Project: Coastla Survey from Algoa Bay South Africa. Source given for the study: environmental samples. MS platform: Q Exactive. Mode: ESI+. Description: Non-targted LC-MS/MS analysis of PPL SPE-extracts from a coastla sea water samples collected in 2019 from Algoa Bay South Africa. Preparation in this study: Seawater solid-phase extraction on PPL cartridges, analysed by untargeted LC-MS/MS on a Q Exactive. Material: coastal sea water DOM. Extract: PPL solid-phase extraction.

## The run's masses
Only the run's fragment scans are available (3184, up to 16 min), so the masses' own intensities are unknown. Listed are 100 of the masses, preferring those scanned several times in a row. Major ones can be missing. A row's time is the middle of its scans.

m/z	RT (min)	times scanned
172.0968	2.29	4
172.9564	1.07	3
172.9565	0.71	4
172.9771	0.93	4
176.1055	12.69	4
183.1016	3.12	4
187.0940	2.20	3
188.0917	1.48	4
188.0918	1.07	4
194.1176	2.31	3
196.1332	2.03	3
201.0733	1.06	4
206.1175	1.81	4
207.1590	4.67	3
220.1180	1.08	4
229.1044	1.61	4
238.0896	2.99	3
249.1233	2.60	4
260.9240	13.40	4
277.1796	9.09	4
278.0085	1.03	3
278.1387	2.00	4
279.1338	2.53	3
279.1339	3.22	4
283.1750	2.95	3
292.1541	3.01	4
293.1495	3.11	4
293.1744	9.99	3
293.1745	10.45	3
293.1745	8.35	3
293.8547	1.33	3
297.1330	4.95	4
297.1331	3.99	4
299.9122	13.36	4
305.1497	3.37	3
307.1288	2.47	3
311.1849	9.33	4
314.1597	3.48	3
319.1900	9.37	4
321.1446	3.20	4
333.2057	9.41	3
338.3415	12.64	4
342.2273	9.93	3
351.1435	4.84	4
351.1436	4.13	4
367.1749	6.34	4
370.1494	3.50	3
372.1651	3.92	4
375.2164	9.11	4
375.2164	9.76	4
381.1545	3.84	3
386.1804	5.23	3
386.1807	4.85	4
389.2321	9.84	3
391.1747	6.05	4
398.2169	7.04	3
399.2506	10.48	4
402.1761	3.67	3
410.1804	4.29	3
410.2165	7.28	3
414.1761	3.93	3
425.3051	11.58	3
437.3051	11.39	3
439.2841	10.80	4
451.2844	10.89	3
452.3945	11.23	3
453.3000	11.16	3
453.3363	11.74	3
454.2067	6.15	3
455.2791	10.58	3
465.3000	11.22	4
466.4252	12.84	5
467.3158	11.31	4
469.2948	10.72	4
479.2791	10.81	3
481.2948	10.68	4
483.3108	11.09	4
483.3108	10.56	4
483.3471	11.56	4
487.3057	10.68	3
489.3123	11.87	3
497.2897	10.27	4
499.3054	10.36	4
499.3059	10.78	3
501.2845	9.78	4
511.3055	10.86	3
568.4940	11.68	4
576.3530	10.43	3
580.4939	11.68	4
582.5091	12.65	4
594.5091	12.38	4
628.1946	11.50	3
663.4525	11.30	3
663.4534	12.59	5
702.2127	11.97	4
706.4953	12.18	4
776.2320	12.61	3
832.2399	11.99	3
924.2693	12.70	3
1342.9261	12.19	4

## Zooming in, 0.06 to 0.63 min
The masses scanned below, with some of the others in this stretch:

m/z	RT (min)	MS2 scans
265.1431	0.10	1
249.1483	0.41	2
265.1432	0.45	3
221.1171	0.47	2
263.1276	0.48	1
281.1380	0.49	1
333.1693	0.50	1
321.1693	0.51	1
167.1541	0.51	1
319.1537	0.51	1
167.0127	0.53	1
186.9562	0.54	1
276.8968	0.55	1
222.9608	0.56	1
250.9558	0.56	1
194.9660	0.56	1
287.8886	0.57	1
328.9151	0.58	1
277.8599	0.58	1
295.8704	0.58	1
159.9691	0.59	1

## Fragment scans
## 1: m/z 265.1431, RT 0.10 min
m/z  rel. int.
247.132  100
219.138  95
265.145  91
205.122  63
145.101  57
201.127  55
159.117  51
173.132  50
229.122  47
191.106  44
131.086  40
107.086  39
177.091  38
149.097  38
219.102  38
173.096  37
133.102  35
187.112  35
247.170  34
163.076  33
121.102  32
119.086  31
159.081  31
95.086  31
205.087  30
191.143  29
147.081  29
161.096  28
Tentatively CC(C(=O)O)=C1CCC2(C)CCC(=O)C(C)C2C1=O or a related isomer (C15H20O4, [M+H]+).
Assigned peaks:
  95.086 C7H11+
  107.086 C8H11+
  119.086 C9H11+
  131.086 C10H11+
  147.081 C10H11O+
  159.081 C11H11O+
  163.076 C10H11O2+
  173.132 C13H17+ (C2H4O4 lost)
  177.091 C11H13O2+ (C4H8O2 lost)
  191.106 C12H15O2+ (C3H6O2 lost)
  191.143 C13H19O+ (C2H2O3 lost)
  201.127 C14H17O+ (CH2O2 + H2O lost)
  205.087 C12H13O3+ (C3H8O lost)
  205.122 C13H17O2+ (C2H4O2 lost)
  219.102 C13H15O3+ (C2H6O lost)
  219.138 C14H19O2+ (CH2O2 lost)
  229.122 C15H17O2+ (2 H2O lost)
  247.132 C15H19O3+ (H2O lost)
  265.145 C15H21O4+ (precursor)
Candidates, with the chance of each:
  CC(C(=O)O)=C1CCC2(C)CCC(=O)C(C)C2C1=O as [M+H]+: 0.45
  artemisinin, CC1CCC2C(C)C(=O)OC3OC4(C)CCC1C32OO4 as [M+H-H2O]+: 0.05
  not listed: 0.50

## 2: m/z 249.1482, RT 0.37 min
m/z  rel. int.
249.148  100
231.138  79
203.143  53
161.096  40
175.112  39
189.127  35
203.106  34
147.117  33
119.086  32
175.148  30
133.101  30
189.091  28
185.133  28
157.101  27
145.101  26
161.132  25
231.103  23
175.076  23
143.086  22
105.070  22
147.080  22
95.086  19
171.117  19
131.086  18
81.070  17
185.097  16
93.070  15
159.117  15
C15H21O3+; most likely C15H20O3 as [M+H]+. No structure assigned.
Assigned peaks:
  81.070 C6H9+
  93.070 C7H9+
  95.086 C7H11+
  105.070 C8H9+
  119.086 C9H11+
  131.086 C10H11+
  143.086 C11H11+
  147.080 C10H11O+
  147.117 C11H15+
  161.132 C12H17+ (C3H4O3 lost)
  171.117 C13H15+ (C2H6O3 lost)
  175.076 C11H11O2+ (C4H10O lost)
  175.148 C13H19+ (C2H2O3 lost)
  185.097 C13H13O+
  185.133 C14H17+ (CH2O2 + H2O lost)
  189.091 C12H13O2+ (C3H8O lost)
  189.127 C13H17O+ (C2H4O2 lost)
  203.106 C13H15O2+ (C2H6O lost)
  203.143 C14H19O+ (CH2O2 lost)
  231.138 C15H19O2+ (H2O lost)
  249.148 C15H21O3+ (precursor)

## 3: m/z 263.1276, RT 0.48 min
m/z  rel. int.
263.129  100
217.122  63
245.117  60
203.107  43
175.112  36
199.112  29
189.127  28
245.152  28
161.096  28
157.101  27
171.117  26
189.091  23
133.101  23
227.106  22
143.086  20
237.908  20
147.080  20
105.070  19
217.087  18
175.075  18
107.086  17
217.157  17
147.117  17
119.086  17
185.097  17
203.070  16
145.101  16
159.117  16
Ion formula C15H19O4+; adduct and structure open.
Assigned peaks:
  105.070 C8H9+
  107.086 C8H11+
  119.086 C9H11+
  143.086 C11H11+
  147.080 C10H11O+
  147.117 C11H15+
  171.117 C13H15+ (C2H4O4 lost)
  175.075 C11H11O2+ (C4H8O2 lost)
  185.097 C13H13O+ (C2H6O3 lost)
  189.091 C12H13O2+ (C3H6O2 lost)
  189.127 C13H17O+ (C2H2O3 lost)
  199.112 C14H15O+ (CH2O2 + H2O lost)
  203.070 C12H11O3+ (C3H8O lost)
  203.107 C13H15O2+ (C2H4O2 lost)
  217.087 C13H13O3+ (C2H6O lost)
  217.122 C14H17O2+ (CH2O2 lost)
  227.106 C15H15O2+ (2 H2O lost)
  245.117 C15H17O3+ (H2O lost)
  263.129 C15H19O4+ (precursor)

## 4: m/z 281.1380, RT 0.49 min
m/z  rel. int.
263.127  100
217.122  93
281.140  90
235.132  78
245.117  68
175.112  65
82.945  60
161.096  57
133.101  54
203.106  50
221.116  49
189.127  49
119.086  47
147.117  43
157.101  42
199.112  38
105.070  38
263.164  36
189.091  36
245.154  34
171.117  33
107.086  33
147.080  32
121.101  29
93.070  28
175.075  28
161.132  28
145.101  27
C15H21O5+; most likely C15H20O5 as [M+H]+. No structure assigned.
Assigned peaks:
  93.070 C7H9+
  105.070 C8H9+
  107.086 C8H11+
  119.086 C9H11+
  147.080 C10H11O+
  147.117 C11H15+
  161.132 C12H17+
  171.117 C13H15+
  175.075 C11H11O2+
  189.091 C12H13O2+ (C3H8O3 lost)
  189.127 C13H17O+ (C2H4O4 lost)
  199.112 C14H15O+
  203.106 C13H15O2+ (C2H6O3 lost)
  217.122 C14H17O2+ (CH2O2 + H2O lost)
  235.132 C14H19O3+ (CH2O2 lost)
  245.117 C15H17O3+ (2 H2O lost)
  281.140 C15H21O5+ (precursor)

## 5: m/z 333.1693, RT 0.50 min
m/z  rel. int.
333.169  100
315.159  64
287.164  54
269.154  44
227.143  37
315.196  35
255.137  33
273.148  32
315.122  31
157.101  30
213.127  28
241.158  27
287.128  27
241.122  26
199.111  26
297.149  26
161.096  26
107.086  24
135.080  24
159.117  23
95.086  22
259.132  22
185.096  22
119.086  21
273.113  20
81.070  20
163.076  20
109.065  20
Ion formula C19H25O5+; adduct and structure open.
Assigned peaks:
  81.070 C6H9+
  95.086 C7H11+
  107.086 C8H11+
  109.065 C7H9O+
  119.086 C9H11+
  163.076 C10H11O2+
  185.096 C13H13O+
  199.111 C14H15O+
  213.127 C15H17O+
  227.143 C16H19O+
  241.122 C16H17O2+ (C3H8O3 lost)
  255.137 C17H19O2+ (C2H6O3 lost)
  259.132 C16H19O3+ (C3H6O2 lost)
  269.154 C18H21O2+ (CH2O2 + H2O lost)
  273.113 C16H17O4+ (C3H8O lost)
  273.148 C17H21O3+ (C2H4O2 lost)
  287.128 C17H19O4+ (C2H6O lost)
  287.164 C18H23O3+ (CH2O2 lost)
  297.149 C19H21O3+ (2 H2O lost)
  315.159 C19H23O4+ (H2O lost)
  333.169 C19H25O5+ (precursor)

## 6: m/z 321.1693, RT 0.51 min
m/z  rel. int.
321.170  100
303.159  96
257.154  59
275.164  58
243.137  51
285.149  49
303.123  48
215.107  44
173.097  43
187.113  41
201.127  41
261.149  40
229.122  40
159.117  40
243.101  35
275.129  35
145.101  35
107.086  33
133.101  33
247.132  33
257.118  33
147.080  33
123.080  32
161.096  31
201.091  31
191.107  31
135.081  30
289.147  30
C18H25O5+; most likely C18H24O5 as [M+H]+. No structure assigned.
Assigned peaks:
  107.086 C8H11+
  147.080 C10H11O+
  191.107 C12H15O2+
  201.091 C13H13O2+
  201.127 C14H17O+
  215.107 C14H15O2+
  229.122 C15H17O2+ (C3H8O3 lost)
  243.101 C15H15O3+
  243.137 C16H19O2+ (C2H6O3 lost)
  257.118 C16H17O3+
  257.154 C17H21O2+ (CH2O2 + H2O lost)
  261.149 C16H21O3+ (C2H4O2 lost)
  275.129 C16H19O4+ (C2H6O lost)
  275.164 C17H23O3+ (CH2O2 lost)
  285.149 C18H21O3+ (2 H2O lost)
  303.159 C18H23O4+ (H2O lost)
  321.170 C18H25O5+ (precursor)

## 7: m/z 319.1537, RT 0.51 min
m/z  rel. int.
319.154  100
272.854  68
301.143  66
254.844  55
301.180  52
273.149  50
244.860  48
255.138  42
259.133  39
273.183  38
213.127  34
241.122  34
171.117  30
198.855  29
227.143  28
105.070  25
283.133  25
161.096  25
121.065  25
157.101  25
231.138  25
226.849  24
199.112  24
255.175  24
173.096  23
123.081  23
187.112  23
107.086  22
Tentative composition C18H23O5+.
Assigned peaks:
  105.070 C8H9+
  107.086 C8H11+
  121.065 C8H9O+
  171.117 C13H15+
  199.112 C14H15O+
  213.127 C15H17O+
  227.143 C16H19O+ (C2H4O4 lost)
  231.138 C15H19O2+ (C3H4O3 lost)
  255.138 C17H19O2+ (CH2O2 + H2O lost)
  259.133 C16H19O3+ (C2H4O2 lost)
  273.149 C17H21O3+ (CH2O2 lost)
  283.133 C18H19O3+ (2 H2O lost)
  301.143 C18H21O4+ (H2O lost)
  319.154 C18H23O5+ (precursor)

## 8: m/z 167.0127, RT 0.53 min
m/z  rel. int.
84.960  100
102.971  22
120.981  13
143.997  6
Likely inorganic or metal-containing ion.

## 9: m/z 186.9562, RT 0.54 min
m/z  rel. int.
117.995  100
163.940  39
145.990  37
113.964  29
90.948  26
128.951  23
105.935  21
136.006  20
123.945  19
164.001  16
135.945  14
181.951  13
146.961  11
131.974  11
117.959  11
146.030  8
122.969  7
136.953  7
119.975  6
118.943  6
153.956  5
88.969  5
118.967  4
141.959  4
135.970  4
Likely inorganic or metal-containing ion.

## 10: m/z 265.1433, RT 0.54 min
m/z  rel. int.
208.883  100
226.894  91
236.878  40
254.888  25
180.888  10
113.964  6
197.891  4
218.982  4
Tentative composition C15H21O4+. Much of the strong signal is not assigned to this ion.

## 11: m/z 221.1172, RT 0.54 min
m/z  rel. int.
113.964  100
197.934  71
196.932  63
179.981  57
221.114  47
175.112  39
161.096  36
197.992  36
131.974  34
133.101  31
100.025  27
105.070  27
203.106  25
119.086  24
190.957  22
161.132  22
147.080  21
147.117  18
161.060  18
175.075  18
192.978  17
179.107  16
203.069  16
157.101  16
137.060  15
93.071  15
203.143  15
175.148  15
C13H17O3+; most likely C13H16O3 as [M+H]+. No structure assigned.

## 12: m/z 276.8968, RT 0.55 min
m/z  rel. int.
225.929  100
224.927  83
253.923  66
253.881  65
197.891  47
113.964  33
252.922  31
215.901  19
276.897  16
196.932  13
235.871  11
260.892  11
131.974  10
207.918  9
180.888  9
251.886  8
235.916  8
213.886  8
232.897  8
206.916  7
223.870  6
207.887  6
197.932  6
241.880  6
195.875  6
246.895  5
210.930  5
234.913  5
Likely inorganic or metal-containing ion.

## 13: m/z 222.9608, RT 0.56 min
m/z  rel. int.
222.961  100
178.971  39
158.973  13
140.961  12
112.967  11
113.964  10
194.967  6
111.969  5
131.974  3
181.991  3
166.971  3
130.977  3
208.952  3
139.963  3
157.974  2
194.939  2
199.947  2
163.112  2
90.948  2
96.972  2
Likely inorganic or metal-containing ion.

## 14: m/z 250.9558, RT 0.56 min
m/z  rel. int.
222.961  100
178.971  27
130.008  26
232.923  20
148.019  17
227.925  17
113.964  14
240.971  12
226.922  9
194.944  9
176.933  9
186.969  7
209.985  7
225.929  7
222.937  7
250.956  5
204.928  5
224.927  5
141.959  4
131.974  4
Likely inorganic or metal-containing ion.

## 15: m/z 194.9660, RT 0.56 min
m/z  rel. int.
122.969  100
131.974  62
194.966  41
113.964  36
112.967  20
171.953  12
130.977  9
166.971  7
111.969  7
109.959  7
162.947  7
Likely inorganic or metal-containing ion.

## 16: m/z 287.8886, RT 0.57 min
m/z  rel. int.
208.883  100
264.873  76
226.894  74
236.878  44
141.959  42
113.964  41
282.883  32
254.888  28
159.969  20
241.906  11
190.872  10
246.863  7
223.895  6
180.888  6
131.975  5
Likely inorganic or metal-containing ion.

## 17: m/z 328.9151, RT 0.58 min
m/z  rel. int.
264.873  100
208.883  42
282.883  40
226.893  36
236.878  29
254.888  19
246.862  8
Likely inorganic or metal-containing ion.

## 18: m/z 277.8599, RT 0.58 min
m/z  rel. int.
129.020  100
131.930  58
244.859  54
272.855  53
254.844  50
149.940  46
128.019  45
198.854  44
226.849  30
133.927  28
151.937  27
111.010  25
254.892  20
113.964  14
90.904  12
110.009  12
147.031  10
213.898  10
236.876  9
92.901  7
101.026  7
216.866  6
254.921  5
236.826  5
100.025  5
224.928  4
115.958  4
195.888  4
Likely inorganic or metal-containing ion.

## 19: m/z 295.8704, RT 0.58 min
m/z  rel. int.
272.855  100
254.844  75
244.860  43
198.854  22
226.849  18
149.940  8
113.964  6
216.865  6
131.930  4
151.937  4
Likely inorganic or metal-containing ion.

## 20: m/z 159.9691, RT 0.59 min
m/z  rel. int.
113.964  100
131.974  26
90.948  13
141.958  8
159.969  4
Likely inorganic or metal-containing ion.

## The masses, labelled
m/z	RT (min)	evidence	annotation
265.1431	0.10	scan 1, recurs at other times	tentatively CC(C(=O)O)=C1CCC2(C)CCC(=O)C(C)C2C1=O or an isomer, C15H20O4 [M+H]+ (perhaps background, or a peak's tail)
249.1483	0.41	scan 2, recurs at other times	probably C15H20O3 [M+H]+ (perhaps background, or a peak's tail)
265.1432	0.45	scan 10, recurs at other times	tentatively C15H21O4+ (the spectrum may be mixed) (perhaps background, or a peak's tail)
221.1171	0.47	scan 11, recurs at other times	probably C13H16O3 [M+H]+ (perhaps background, or a peak's tail)
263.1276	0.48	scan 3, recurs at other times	C15H19O4+ (perhaps background, or a peak's tail)
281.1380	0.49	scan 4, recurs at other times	probably C15H20O5 [M+H]+ (perhaps background, or a peak's tail)
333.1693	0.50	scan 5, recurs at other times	C19H25O5+ (perhaps background, or a peak's tail)
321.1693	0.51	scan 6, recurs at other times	probably C18H24O5 [M+H]+ (perhaps background, or a peak's tail)
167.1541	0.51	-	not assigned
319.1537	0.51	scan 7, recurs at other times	tentatively C18H23O5+ (perhaps background, or a peak's tail)
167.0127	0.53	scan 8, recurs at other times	probably an inorganic or metal-containing ion (perhaps background, or a peak's tail)
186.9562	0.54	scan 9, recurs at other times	probably an inorganic or metal-containing ion (perhaps background, or a peak's tail)
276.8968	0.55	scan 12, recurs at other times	probably an inorganic or metal-containing ion (perhaps background, or a peak's tail)
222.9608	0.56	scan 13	probably an inorganic or metal-containing ion
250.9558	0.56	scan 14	probably an inorganic or metal-containing ion
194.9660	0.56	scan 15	probably an inorganic or metal-containing ion
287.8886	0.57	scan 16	probably an inorganic or metal-containing ion
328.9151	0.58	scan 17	probably an inorganic or metal-containing ion
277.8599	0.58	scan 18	probably an inorganic or metal-containing ion
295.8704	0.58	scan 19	probably an inorganic or metal-containing ion
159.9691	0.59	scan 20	probably an inorganic or metal-containing ion